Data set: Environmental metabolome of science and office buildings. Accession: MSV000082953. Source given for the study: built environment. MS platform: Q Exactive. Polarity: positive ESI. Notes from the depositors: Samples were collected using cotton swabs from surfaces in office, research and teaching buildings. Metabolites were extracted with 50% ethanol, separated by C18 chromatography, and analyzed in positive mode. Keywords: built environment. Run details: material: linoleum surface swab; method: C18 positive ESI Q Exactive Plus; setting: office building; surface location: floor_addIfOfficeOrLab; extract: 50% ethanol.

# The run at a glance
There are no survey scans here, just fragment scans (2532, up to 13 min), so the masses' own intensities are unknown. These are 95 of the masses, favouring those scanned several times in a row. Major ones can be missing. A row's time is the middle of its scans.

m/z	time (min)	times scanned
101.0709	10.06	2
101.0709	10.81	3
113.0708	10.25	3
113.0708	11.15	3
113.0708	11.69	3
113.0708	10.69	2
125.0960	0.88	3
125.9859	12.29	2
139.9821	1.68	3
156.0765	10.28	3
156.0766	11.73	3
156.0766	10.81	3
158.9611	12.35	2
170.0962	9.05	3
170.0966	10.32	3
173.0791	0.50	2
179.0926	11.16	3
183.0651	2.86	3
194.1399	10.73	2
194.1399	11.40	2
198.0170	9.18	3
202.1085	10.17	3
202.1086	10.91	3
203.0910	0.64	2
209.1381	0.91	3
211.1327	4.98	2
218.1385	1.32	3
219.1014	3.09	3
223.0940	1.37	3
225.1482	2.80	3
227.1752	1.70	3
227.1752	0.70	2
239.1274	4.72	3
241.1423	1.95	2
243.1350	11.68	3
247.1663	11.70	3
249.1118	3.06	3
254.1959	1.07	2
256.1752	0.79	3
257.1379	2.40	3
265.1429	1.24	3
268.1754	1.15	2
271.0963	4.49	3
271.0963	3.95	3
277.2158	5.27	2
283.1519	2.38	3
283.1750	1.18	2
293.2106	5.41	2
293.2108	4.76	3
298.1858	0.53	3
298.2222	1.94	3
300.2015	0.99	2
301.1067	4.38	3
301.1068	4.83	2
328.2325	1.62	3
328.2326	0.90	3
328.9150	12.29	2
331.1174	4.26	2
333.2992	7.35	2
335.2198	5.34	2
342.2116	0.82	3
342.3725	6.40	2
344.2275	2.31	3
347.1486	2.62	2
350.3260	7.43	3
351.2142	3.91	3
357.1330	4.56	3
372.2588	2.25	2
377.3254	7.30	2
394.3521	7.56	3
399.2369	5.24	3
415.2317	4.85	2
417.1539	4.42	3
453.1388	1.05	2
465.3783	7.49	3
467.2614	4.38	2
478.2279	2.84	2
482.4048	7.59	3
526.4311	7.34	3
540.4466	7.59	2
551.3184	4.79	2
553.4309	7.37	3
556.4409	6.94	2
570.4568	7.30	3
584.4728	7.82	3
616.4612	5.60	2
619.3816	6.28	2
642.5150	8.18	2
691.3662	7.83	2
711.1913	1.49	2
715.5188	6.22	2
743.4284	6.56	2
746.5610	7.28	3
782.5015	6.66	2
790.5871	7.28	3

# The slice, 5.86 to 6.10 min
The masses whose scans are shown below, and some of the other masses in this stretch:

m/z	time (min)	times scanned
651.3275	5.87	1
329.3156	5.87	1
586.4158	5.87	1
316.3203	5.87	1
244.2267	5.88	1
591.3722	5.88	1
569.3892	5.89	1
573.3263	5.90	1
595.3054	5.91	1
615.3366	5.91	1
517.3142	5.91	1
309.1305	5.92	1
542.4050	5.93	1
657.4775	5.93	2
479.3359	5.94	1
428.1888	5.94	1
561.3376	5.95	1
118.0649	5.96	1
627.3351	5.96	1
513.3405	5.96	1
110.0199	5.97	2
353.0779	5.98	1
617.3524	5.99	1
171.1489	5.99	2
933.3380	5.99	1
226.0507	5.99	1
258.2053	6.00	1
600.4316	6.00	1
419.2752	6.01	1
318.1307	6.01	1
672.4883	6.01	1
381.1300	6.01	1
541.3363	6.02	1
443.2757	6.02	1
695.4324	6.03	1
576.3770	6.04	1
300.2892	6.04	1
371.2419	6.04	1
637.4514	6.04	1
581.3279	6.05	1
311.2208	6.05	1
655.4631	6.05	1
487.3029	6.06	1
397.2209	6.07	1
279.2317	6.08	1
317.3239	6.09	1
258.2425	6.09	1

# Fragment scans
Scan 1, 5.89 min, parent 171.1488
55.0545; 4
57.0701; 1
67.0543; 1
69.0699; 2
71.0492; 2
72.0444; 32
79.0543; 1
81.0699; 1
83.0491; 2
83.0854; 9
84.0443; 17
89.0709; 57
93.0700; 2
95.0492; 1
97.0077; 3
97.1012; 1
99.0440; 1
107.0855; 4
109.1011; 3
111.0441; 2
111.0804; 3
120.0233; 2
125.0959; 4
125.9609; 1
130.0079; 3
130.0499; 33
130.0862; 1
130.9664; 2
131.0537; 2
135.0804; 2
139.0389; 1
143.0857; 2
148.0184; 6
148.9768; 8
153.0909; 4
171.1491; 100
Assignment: Likely formula C9H18N2O ([M+H]+, ion C9H19N2O+).
Assigned peaks: m/z 171.1491 C9H19N2O+ (precursor); m/z 125.0959 C8H13O+ loss of CH6N2; m/z 111.0804 C7H11O+ loss of C2H8N2; m/z 109.1011 C8H13+ loss of CH6N2O; m/z 107.0855 C8H11+; m/z 89.0709 C3H9N2O+ loss of C6H10; m/z 84.0443 C4H6NO+ loss of C5H13N; m/z 83.0854 C6H11+ loss of C3H8N2O; m/z 72.0444 C3H6NO+ loss of C6H13N; m/z 69.0699 C5H9+; m/z 55.0545 C4H7+
Chance of each structure for C9H18N2O [M+H]+: 0.14 3-Cyclohexyl-1,1-dimethylurea, CN(C)C(=O)NC1CCCCC1; 0.86 not listed

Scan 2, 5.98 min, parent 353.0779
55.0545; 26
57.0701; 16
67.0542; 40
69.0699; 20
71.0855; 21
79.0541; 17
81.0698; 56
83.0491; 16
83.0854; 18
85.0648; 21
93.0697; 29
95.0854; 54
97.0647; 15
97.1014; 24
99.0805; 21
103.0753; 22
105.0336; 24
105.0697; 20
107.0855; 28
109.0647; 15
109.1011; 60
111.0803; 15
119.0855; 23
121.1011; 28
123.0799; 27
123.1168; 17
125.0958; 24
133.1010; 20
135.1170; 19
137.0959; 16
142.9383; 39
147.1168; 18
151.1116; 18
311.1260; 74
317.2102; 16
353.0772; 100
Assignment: Likely formula C18H18O5 ([M+K]+, ion C18H18KO5+). A better scan would help confirm this.
Assigned peaks: m/z 353.0772 C18H18KO5+ (precursor); m/z 151.1116 C10H15O+; m/z 147.1168 C11H15+; m/z 142.9383 C2KO5+; m/z 137.0959 C9H13O+; m/z 135.1170 C10H15+; m/z 133.1010 C10H13+; m/z 125.0958 C8H13O+; m/z 123.0799 C8H11O+; m/z 121.1011 C9H13+; m/z 119.0855 C9H11+; m/z 111.0803 C7H11O+; m/z 109.1011 C8H13+; m/z 109.0647 C7H9O+; m/z 107.0855 C8H11+; m/z 105.0697 C8H9+; m/z 105.0336 C7H5O+; m/z 103.0753 C5H11O2+; m/z 99.0805 C6H11O+; m/z 97.1014 C7H13+; m/z 97.0647 C6H9O+; m/z 95.0854 C7H11+; m/z 93.0697 C7H9+; m/z 85.0648 C5H9O+; m/z 83.0854 C6H11+; m/z 83.0491 C5H7O+; m/z 81.0698 C6H9+; m/z 79.0541 C6H7+; m/z 71.0855 C5H11+; m/z 69.0699 C5H9+; m/z 67.0542 C5H7+; m/z 57.0701 C4H9+; m/z 55.0545 C4H7+

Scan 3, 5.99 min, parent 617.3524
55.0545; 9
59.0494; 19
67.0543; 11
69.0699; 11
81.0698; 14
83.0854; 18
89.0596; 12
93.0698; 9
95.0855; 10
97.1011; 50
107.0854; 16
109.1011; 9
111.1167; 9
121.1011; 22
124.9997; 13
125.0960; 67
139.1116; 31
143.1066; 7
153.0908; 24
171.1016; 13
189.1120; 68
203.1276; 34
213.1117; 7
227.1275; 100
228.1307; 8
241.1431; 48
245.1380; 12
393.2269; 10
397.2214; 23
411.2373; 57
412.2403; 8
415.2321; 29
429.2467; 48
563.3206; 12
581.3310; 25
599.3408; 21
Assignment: Best ion formula, uncertain: C31H53O12+.
Assigned peaks: m/z 599.3408 C31H51O11+ loss of H2O; m/z 581.3310 C31H49O10+ loss of 2 H2O; m/z 563.3206 C31H47O9+ loss of 3 H2O; m/z 429.2467 C22H37O8+; m/z 415.2321 C21H35O8+; m/z 411.2373 C22H35O7+; m/z 397.2214 C21H33O7+; m/z 393.2269 C22H33O6+; m/z 245.1380 C12H21O5+; m/z 241.1431 C13H21O4+; m/z 227.1275 C12H19O4+; m/z 213.1117 C11H17O4+; m/z 203.1276 C10H19O4+; m/z 189.1120 C9H17O4+; m/z 171.1016 C9H15O3+; m/z 153.0908 C9H13O2+; m/z 143.1066 C8H15O2+; m/z 139.1116 C9H15O+; m/z 125.0960 C8H13O+; m/z 121.1011 C9H13+; m/z 111.1167 C8H15+; m/z 109.1011 C8H13+; m/z 107.0854 C8H11+; m/z 97.1011 C7H13+; m/z 95.0855 C7H11+; m/z 93.0698 C7H9+; m/z 89.0596 C4H9O2+; m/z 83.0854 C6H11+; m/z 81.0698 C6H9+; m/z 69.0699 C5H9+; m/z 67.0543 C5H7+; m/z 59.0494 C3H7O+; m/z 55.0545 C4H7+

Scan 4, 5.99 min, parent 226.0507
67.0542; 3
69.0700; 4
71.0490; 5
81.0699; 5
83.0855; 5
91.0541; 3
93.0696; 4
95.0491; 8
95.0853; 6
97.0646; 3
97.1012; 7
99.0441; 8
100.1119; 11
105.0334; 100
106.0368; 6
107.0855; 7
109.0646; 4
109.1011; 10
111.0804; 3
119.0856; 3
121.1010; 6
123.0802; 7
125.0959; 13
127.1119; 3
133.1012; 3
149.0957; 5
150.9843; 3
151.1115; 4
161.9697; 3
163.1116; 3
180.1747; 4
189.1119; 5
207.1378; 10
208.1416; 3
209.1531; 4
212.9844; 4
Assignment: Small ions: 71.0490 C4H7O+. No formula scored well. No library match.

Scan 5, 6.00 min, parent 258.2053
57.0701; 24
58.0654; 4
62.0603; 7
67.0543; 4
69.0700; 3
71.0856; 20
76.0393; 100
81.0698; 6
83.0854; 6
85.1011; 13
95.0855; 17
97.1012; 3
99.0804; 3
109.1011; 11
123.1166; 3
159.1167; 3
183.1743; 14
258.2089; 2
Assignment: N-Lauroylglycine, C14H27NO3, [M+H]+, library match (level 2). SMILES CCCCCCCCCCCC(=O)NCC(=O)O The spectrum does not place double bonds or branches. Compound class: Carboxylic acids and derivatives.
Assigned peaks: m/z 258.2089 C14H28NO3+ (precursor); m/z 123.1166 C9H15+; m/z 109.1011 C8H13+; m/z 97.1012 C7H13+; m/z 95.0855 C7H11+; m/z 85.1011 C6H13+; m/z 83.0854 C6H11+; m/z 81.0698 C6H9+; m/z 76.0393 C2H6NO2+; m/z 71.0856 C5H11+; m/z 69.0700 C5H9+; m/z 67.0543 C5H7+; m/z 57.0701 C4H9+

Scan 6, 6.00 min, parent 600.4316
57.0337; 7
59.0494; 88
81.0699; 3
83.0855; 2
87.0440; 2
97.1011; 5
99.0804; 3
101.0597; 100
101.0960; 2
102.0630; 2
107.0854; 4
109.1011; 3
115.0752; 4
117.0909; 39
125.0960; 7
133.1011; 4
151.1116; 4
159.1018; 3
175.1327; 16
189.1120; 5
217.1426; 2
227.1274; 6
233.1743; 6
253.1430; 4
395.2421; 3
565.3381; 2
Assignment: Likely formula C29H58O11 ([M+NH4]+, ion C29H62NO11+). A better scan would help confirm this.
Assigned peaks: m/z 233.1743 C12H25O4+; m/z 227.1274 C12H19O4+; m/z 189.1120 C9H17O4+; m/z 175.1327 C9H19O3+; m/z 151.1116 C10H15O+; m/z 133.1011 C10H13+; m/z 125.0960 C8H13O+; m/z 117.0909 C6H13O2+; m/z 115.0752 C6H11O2+; m/z 101.0597 C5H9O2+; m/z 97.1011 C7H13+; m/z 59.0494 C3H7O+; m/z 57.0337 C3H5O+

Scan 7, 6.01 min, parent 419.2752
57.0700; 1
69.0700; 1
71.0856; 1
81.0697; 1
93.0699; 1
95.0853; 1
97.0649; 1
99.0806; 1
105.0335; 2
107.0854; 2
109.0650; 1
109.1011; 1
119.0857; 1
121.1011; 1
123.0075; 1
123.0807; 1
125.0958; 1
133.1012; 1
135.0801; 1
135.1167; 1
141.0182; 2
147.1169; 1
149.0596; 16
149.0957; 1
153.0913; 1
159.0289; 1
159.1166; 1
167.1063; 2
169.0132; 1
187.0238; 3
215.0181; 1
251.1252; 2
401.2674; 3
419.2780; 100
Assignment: Small ions: 159.0289 C6H7O5+, 149.0957 C10H13O+, 141.0182 C6H5O4+, 125.0958 C8H13O+, 121.1011 C9H13+, 119.0857 C9H11+, 109.1011 C8H13+, 107.0854 C8H11+, 95.0853 C7H11+, 93.0699 C7H9+, 81.0697 C6H9+, 71.0856 C5H11+, 57.0700 C4H9+. No formula scored well. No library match.

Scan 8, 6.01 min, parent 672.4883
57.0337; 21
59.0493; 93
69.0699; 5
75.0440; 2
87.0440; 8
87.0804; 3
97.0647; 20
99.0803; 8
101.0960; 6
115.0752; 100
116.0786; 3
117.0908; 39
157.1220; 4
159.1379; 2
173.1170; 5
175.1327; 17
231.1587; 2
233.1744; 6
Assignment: Likely formula C33H66O12 ([M+NH4]+, ion C33H70NO12+). Likely class: Organooxygen compounds.
Assigned peaks: m/z 233.1744 C12H25O4+; m/z 175.1327 C9H19O3+; m/z 173.1170 C9H17O3+; m/z 157.1220 C9H17O2+; m/z 117.0908 C6H13O2+; m/z 115.0752 C6H11O2+; m/z 101.0960 C6H13O+; m/z 99.0803 C6H11O+; m/z 97.0647 C6H9O+; m/z 87.0440 C4H7O2+; m/z 69.0699 C5H9+; m/z 59.0493 C3H7O+; m/z 57.0337 C3H5O+
Chance of each structure for C33H66O12 [M+NH4]+: 0.08 CC(O)COC(C)COC(C)COC(C)COC(C)COC(C)COC(C)COC(C)COC(C)COC(C)COCC1CO1 (in silico); 0.03 CC(CO)OCC(C)OCC(C)OCC(C)OCC(C)OCC(C)OCC(C)OCC(C)OCC(C)OCC(C)OCC1CO1 (in silico); 0.89 not listed

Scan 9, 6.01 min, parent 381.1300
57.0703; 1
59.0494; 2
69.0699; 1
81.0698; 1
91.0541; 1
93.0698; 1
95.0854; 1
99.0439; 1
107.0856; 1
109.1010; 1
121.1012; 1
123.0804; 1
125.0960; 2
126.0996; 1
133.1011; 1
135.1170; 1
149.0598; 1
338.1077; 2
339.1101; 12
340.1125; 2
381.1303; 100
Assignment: Composition C20H22NaO6+; not identified further. Another ion of the same compound would help confirm this.

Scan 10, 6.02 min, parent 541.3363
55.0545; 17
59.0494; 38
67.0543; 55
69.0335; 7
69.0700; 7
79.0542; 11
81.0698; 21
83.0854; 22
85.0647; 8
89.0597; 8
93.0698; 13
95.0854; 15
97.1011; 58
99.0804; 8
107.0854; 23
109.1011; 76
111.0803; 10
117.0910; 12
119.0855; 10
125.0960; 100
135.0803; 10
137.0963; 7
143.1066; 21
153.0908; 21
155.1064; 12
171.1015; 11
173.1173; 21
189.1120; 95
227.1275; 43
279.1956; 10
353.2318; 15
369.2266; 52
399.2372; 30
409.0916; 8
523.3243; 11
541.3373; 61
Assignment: Best ion formula, uncertain: C29H49O9+. A better scan would help confirm this.
Assigned peaks: m/z 541.3373 C29H49O9+ (precursor); m/z 523.3243 C29H47O8+ loss of H2O; m/z 399.2372 C21H35O7+; m/z 369.2266 C20H33O6+; m/z 353.2318 C20H33O5+; m/z 279.1956 C17H27O3+; m/z 227.1275 C12H19O4+; m/z 189.1120 C9H17O4+; m/z 173.1173 C9H17O3+; m/z 171.1015 C9H15O3+; m/z 155.1064 C9H15O2+; m/z 153.0908 C9H13O2+; m/z 143.1066 C8H15O2+; m/z 137.0963 C9H13O+; m/z 135.0803 C9H11O+; m/z 125.0960 C8H13O+; m/z 119.0855 C9H11+; m/z 117.0910 C6H13O2+; m/z 111.0803 C7H11O+; m/z 109.1011 C8H13+; m/z 107.0854 C8H11+; m/z 99.0804 C6H11O+; m/z 97.1011 C7H13+; m/z 95.0854 C7H11+; m/z 93.0698 C7H9+; m/z 89.0597 C4H9O2+; m/z 85.0647 C5H9O+; m/z 83.0854 C6H11+; m/z 81.0698 C6H9+; m/z 79.0542 C6H7+; m/z 69.0700 C5H9+; m/z 69.0335 C4H5O+; m/z 67.0543 C5H7+; m/z 59.0494 C3H7O+; m/z 55.0545 C4H7+

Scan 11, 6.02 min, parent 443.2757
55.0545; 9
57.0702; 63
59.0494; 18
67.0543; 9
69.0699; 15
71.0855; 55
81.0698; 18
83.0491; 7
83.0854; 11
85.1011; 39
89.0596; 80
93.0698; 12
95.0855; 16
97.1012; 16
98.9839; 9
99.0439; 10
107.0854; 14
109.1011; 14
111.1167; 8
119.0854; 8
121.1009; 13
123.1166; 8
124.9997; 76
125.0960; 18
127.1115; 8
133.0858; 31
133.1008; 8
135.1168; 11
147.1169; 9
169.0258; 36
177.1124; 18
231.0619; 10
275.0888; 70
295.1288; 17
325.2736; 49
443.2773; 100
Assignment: Tentatively CCCCCCCCCCCCOCCOCCOCCOCCOP(=O)(O)O or a related isomer (C20H43O8P, [M+H]+). Likely class: Organic phosphoric acids and derivatives.
Assigned peaks: m/z 443.2773 C20H44O8P+ (precursor); m/z 275.0888 C8H20O8P+; m/z 231.0619 C6H16O7P+; m/z 177.1124 C8H17O4+; m/z 169.0258 C4H10O5P+; m/z 147.1169 C11H15+; m/z 135.1168 C10H15+; m/z 133.1008 C10H13+; m/z 133.0858 C6H13O3+; m/z 127.1115 C8H15O+; m/z 125.0960 C8H13O+; m/z 124.9997 C2H6O4P+; m/z 123.1166 C9H15+; m/z 121.1009 C9H13+; m/z 119.0854 C9H11+; m/z 111.1167 C8H15+; m/z 109.1011 C8H13+; m/z 107.0854 C8H11+; m/z 99.0439 C5H7O2+; m/z 98.9839 H4O4P+; m/z 97.1012 C7H13+; m/z 95.0855 C7H11+; m/z 93.0698 C7H9+; m/z 89.0596 C4H9O2+; m/z 85.1011 C6H13+; m/z 83.0854 C6H11+; m/z 83.0491 C5H7O+; m/z 81.0698 C6H9+; m/z 71.0855 C5H11+; m/z 69.0699 C5H9+; m/z 67.0543 C5H7+; m/z 59.0494 C3H7O+; m/z 57.0702 C4H9+; m/z 55.0545 C4H7+

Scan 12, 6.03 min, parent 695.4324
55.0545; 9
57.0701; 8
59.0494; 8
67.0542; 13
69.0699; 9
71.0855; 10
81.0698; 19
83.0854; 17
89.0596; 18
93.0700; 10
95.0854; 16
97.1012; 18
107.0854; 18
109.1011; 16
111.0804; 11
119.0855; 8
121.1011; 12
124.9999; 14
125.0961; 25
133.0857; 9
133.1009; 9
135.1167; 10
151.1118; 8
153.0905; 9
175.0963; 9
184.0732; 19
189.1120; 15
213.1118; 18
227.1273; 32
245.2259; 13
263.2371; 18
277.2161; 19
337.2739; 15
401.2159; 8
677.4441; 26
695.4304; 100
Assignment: Small ions: 151.1118 C10H15O+, 135.1167 C10H15+, 133.1009 C10H13+, 133.0857 C6H13O3+, 125.0961 C8H13O+, 121.1011 C9H13+, 119.0855 C9H11+, 111.0804 C7H11O+, 109.1011 C8H13+, 107.0854 C8H11+, 97.1012 C7H13+, 95.0854 C7H11+, 93.0700 C7H9+, 89.0596 C4H9O2+, 83.0854 C6H11+, 81.0698 C6H9+, 71.0855 C5H11+, 69.0699 C5H9+, 67.0542 C5H7+, 59.0494 C3H7O+, 57.0701 C4H9+, 55.0545 C4H7+. No formula scored well. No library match.

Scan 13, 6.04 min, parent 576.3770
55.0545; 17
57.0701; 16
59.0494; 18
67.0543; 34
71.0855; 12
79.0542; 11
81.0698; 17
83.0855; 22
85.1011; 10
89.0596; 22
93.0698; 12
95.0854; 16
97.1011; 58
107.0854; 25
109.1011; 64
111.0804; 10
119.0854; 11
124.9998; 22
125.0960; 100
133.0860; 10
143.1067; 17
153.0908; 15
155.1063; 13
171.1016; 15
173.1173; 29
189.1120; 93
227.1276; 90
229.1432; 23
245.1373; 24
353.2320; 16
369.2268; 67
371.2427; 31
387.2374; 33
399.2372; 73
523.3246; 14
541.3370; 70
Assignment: Best ion formula, uncertain: C26H58NO10S+. The call may need more than this one scan.
Assigned peaks: m/z 245.1373 C12H21O5+; m/z 229.1432 C12H21O4+; m/z 227.1276 C12H19O4+; m/z 189.1120 C9H17O4+; m/z 173.1173 C9H17O3+; m/z 171.1016 C9H15O3+; m/z 155.1063 C9H15O2+; m/z 153.0908 C9H13O2+; m/z 143.1067 C8H15O2+; m/z 133.0860 C6H13O3+; m/z 125.0960 C8H13O+; m/z 119.0854 C9H11+; m/z 111.0804 C7H11O+; m/z 109.1011 C8H13+; m/z 107.0854 C8H11+; m/z 97.1011 C7H13+; m/z 95.0854 C7H11+; m/z 93.0698 C7H9+; m/z 89.0596 C4H9O2+; m/z 85.1011 C6H13+; m/z 83.0855 C6H11+; m/z 81.0698 C6H9+; m/z 79.0542 C6H7+; m/z 71.0855 C5H11+; m/z 67.0543 C5H7+; m/z 59.0494 C3H7O+; m/z 57.0701 C4H9+; m/z 55.0545 C4H7+
Chance of each structure for C26H54O10S [M+NH4]+: 0.26 CCCCCCCCCCCCCCOCCOCCOCCOCCOCCOCCOS(=O)(=O)O; 0.74 not listed

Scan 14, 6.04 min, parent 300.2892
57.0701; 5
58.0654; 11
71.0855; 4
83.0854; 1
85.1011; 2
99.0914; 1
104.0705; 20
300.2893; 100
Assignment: Composition C18H38NO2+; not identified further.
Assigned peaks: m/z 300.2893 C18H38NO2+ (precursor); m/z 104.0705 C4H10NO2+; m/z 85.1011 C6H13+; m/z 71.0855 C5H11+; m/z 58.0654 C3H8N+; m/z 57.0701 C4H9+
Chance of each structure: 0.06 laurcetium, CCCCCCCCCCCC[N+](C)(C)CC(=O)OCC as [M]+; 0.04 carboxymethyl-dimethyl-tetradecylazanium, CCCCCCCCCCCCCC[N+](C)(C)CC(=O)O as [M+H]+; 0.90 not listed

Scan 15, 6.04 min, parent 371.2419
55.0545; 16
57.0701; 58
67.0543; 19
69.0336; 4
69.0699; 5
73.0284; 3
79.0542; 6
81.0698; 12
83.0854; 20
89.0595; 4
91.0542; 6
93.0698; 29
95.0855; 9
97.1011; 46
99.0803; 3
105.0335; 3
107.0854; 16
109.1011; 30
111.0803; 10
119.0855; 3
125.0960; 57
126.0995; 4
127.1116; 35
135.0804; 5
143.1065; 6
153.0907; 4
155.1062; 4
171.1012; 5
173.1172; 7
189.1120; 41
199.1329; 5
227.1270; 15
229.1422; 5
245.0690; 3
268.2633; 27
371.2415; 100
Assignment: Best ion formula, uncertain: C20H35O6+.
Assigned peaks: m/z 371.2415 C20H35O6+ (precursor); m/z 227.1270 C12H19O4+; m/z 199.1329 C11H19O3+; m/z 189.1120 C9H17O4+; m/z 173.1172 C9H17O3+; m/z 171.1012 C9H15O3+; m/z 155.1062 C9H15O2+; m/z 153.0907 C9H13O2+; m/z 143.1065 C8H15O2+; m/z 135.0804 C9H11O+; m/z 127.1116 C8H15O+; m/z 125.0960 C8H13O+; m/z 119.0855 C9H11+; m/z 111.0803 C7H11O+; m/z 109.1011 C8H13+; m/z 107.0854 C8H11+; m/z 105.0335 C7H5O+; m/z 99.0803 C6H11O+; m/z 97.1011 C7H13+; m/z 95.0855 C7H11+; m/z 93.0698 C7H9+; m/z 91.0542 C7H7+; m/z 89.0595 C4H9O2+; m/z 83.0854 C6H11+; m/z 81.0698 C6H9+; m/z 79.0542 C6H7+; m/z 73.0284 C3H5O2+; m/z 69.0699 C5H9+; m/z 69.0336 C4H5O+; m/z 67.0543 C5H7+; m/z 57.0701 C4H9+; m/z 55.0545 C4H7+

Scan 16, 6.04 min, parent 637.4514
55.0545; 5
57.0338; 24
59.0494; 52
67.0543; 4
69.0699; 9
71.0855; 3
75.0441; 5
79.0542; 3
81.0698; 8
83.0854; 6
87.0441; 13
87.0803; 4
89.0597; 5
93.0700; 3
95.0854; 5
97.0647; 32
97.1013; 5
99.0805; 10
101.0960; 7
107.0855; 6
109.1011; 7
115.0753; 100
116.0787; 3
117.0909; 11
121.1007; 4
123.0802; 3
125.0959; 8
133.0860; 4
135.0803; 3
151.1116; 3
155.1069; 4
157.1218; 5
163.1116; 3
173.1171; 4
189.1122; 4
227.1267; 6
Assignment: Appears at about the same time as scan 8, and the two masses fit one molecule, C33H66O12, as [M+NH4]+ there and [M+H-H2O]+ here. From this scan alone: Formula candidates: C33H65O11+, score 0.62. The first would be C33H64O11 as [M+H]+. Assuming C33H65O11+: fragments: 227.1267 C12H19O4+, 157.1218 C9H17O2+, 155.1069 C9H15O2+, 133.0860 C6H13O3+, 125.0959 C8H13O+, 117.0909 C6H13O2+, 115.0753 C6H11O2+, 109.1011 C8H13+, 107.0855 C8H11+, 101.0960 C6H13O+, 99.0805 C6H11O+, 97.1013 C7H13+, 97.0647 C6H9O+, 95.0854 C7H11+, 89.0597 C4H9O2+, 87.0803 C5H11O+, 87.0441 C4H7O2+, 83.0854 C6H11+, 81.0698 C6H9+, 75.0441 C3H7O2+, 69.0699 C5H9+, 67.0543 C5H7+, 59.0494 C3H7O+, 57.0338 C3H5O+, 55.0545 C4H7+. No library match.

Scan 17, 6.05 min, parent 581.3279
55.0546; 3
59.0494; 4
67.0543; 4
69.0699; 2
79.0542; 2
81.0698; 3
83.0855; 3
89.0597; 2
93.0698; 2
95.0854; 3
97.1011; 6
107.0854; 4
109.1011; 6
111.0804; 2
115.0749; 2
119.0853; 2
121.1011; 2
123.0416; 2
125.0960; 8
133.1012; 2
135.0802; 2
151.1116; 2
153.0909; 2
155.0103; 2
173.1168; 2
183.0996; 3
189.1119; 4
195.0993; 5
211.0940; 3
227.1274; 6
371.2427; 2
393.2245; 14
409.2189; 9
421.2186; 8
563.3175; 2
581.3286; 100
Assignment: Likely formula C29H50O10 ([M+Na]+, ion C29H50NaO10+). Another ion of the same compound would help confirm this.
Assigned peaks: m/z 581.3286 C29H50NaO10+ (precursor); m/z 563.3175 C29H48NaO9+ loss of H2O; m/z 421.2186 C21H34NaO7+; m/z 409.2189 C20H34NaO7+; m/z 393.2245 C20H34NaO6+; m/z 371.2427 C20H35O6+; m/z 227.1274 C12H19O4+; m/z 211.0940 C9H16NaO4+; m/z 195.0993 C9H16NaO3+; m/z 189.1119 C9H17O4+; m/z 183.0996 C8H16NaO3+; m/z 173.1168 C9H17O3+; m/z 153.0909 C9H13O2+; m/z 151.1116 C10H15O+; m/z 135.0802 C9H11O+; m/z 133.1012 C10H13+; m/z 125.0960 C8H13O+; m/z 123.0416 C5H8NaO2+; m/z 121.1011 C9H13+; m/z 119.0853 C9H11+; m/z 115.0749 C6H11O2+; m/z 111.0804 C7H11O+; m/z 109.1011 C8H13+; m/z 107.0854 C8H11+; m/z 97.1011 C7H13+; m/z 95.0854 C7H11+; m/z 93.0698 C7H9+; m/z 89.0597 C4H9O2+; m/z 83.0855 C6H11+; m/z 81.0698 C6H9+; m/z 79.0542 C6H7+; m/z 69.0699 C5H9+; m/z 67.0543 C5H7+; m/z 59.0494 C3H7O+; m/z 55.0546 C4H7+

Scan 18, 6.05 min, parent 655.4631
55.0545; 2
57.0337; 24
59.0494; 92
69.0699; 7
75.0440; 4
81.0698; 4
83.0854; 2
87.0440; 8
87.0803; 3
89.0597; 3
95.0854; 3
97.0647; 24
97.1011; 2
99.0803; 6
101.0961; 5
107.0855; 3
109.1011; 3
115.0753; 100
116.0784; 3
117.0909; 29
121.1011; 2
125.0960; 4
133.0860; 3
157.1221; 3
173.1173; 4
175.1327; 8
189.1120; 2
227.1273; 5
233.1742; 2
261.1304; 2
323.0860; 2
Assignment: Elutes with scan 8, and the two masses fit one molecule, C33H66O12, as [M+NH4]+ there and [M+H]+ here. The ion is then C33H67O12+.
Assigned peaks: m/z 227.1273 C12H19O4+; m/z 175.1327 C9H19O3+; m/z 117.0909 C6H13O2+; m/z 115.0753 C6H11O2+; m/z 101.0961 C6H13O+; m/z 99.0803 C6H11O+; m/z 97.0647 C6H9O+; m/z 87.0440 C4H7O2+; m/z 69.0699 C5H9+; m/z 59.0494 C3H7O+; m/z 57.0337 C3H5O+

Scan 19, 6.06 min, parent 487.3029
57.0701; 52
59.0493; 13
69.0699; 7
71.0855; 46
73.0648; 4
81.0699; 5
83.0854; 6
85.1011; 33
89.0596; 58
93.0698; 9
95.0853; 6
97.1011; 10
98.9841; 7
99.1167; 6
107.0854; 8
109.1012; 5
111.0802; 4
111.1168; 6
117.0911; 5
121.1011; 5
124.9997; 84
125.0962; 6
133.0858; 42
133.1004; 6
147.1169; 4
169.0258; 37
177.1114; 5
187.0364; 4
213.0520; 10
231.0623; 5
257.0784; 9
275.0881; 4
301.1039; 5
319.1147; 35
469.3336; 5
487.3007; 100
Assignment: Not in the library, but it fragments like Laureth-5 (CCCCCCCCCCCCOCCOCCOCCOCCOCCO) offset by +79.9663 = +HO3P. So [M+H]+ of C22H47O9P. The scaffold is a hypothesis.
Assigned peaks: m/z 487.3007 C22H48O9P+ (precursor); m/z 319.1147 C10H24O9P+; m/z 275.0881 C8H20O8P+; m/z 257.0784 C8H18O7P+; m/z 231.0623 C6H16O7P+; m/z 213.0520 C6H14O6P+; m/z 177.1114 C8H17O4+; m/z 169.0258 C4H10O5P+; m/z 133.0858 C6H13O3+; m/z 124.9997 C2H6O4P+; m/z 111.1168 C8H15+; m/z 99.1167 C7H15+; m/z 97.1011 C7H13+; m/z 89.0596 C4H9O2+; m/z 85.1011 C6H13+; m/z 83.0854 C6H11+; m/z 73.0648 C4H9O+; m/z 71.0855 C5H11+; m/z 69.0699 C5H9+; m/z 57.0701 C4H9+

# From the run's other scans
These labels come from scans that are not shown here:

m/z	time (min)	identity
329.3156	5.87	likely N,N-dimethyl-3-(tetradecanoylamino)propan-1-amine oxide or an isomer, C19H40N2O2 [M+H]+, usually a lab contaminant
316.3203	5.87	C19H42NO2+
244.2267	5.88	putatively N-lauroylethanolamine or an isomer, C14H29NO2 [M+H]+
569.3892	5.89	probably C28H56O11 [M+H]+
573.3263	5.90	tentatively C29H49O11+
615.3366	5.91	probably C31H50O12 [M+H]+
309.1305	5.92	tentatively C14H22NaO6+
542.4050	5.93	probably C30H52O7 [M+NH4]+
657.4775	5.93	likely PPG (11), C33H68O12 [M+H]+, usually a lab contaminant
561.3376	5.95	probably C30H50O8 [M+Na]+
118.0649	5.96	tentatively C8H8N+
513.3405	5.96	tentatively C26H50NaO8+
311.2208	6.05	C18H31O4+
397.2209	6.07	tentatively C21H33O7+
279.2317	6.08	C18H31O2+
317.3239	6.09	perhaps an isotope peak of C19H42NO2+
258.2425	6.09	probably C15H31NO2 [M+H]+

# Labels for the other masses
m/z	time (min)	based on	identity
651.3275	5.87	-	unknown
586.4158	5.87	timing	probably [M+NH4]+ of the molecule that gives 569.3892 (C28H56O11)
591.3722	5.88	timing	probably [M+Na]+ of the molecule that gives 569.3892 (C28H56O11)
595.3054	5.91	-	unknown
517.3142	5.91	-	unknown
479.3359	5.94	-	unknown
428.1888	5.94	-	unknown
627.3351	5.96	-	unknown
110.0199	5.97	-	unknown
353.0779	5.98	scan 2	probably C18H18O5 [M+K]+
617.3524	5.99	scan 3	tentatively C31H53O12+
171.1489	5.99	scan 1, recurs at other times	probably C9H18N2O [M+H]+ (perhaps background, or a peak's tail)
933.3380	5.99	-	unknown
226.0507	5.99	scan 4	unknown
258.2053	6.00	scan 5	putatively N-Lauroylglycine or an isomer, C14H27NO3 [M+H]+
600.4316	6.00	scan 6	probably C29H58O11 [M+NH4]+
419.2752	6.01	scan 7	unknown
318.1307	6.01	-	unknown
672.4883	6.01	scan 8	probably C33H66O12 [M+NH4]+
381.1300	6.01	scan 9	probably C20H22NaO6+
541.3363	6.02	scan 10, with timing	probably [M+H-H2O]+ of the molecule that gives 581.3279 (C29H50O10)
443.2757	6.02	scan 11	tentatively CCCCCCCCCCCCOCCOCCOCCOCCOP(=O)(O)O or an isomer, C20H43O8P [M+H]+, usually a lab contaminant
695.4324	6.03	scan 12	unknown
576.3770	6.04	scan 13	tentatively C26H58NO10S+
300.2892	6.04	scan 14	C18H38NO2+
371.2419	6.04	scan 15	tentatively C20H35O6+
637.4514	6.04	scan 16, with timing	probably [M+H-H2O]+ of the molecule that gives 672.4883 (C33H66O12)
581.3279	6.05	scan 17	probably C29H50O10 [M+Na]+
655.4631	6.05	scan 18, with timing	probably [M+H]+ of the molecule that gives 672.4883 (C33H66O12)
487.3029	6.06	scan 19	probably C22H47O9P [M+H]+, in a PEG-type series, so probably a contaminant

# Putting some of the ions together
- At 5.89 min, 3 masses probably come from one molecule, C28H56O11: 569.3892 [M+H]+, 591.3722 [M+Na]+ and 586.4158 [M+NH4]+.
- At 6.01 min, 3 masses probably come from one molecule, C33H66O12: 672.4883 [M+NH4]+, 655.4631 [M+H]+ and 637.4514 [M+H-H2O]+.
- At 6.05 min, 2 masses probably come from one molecule, C29H50O10: 581.3279 [M+Na]+ and 541.3363 [M+H-H2O]+.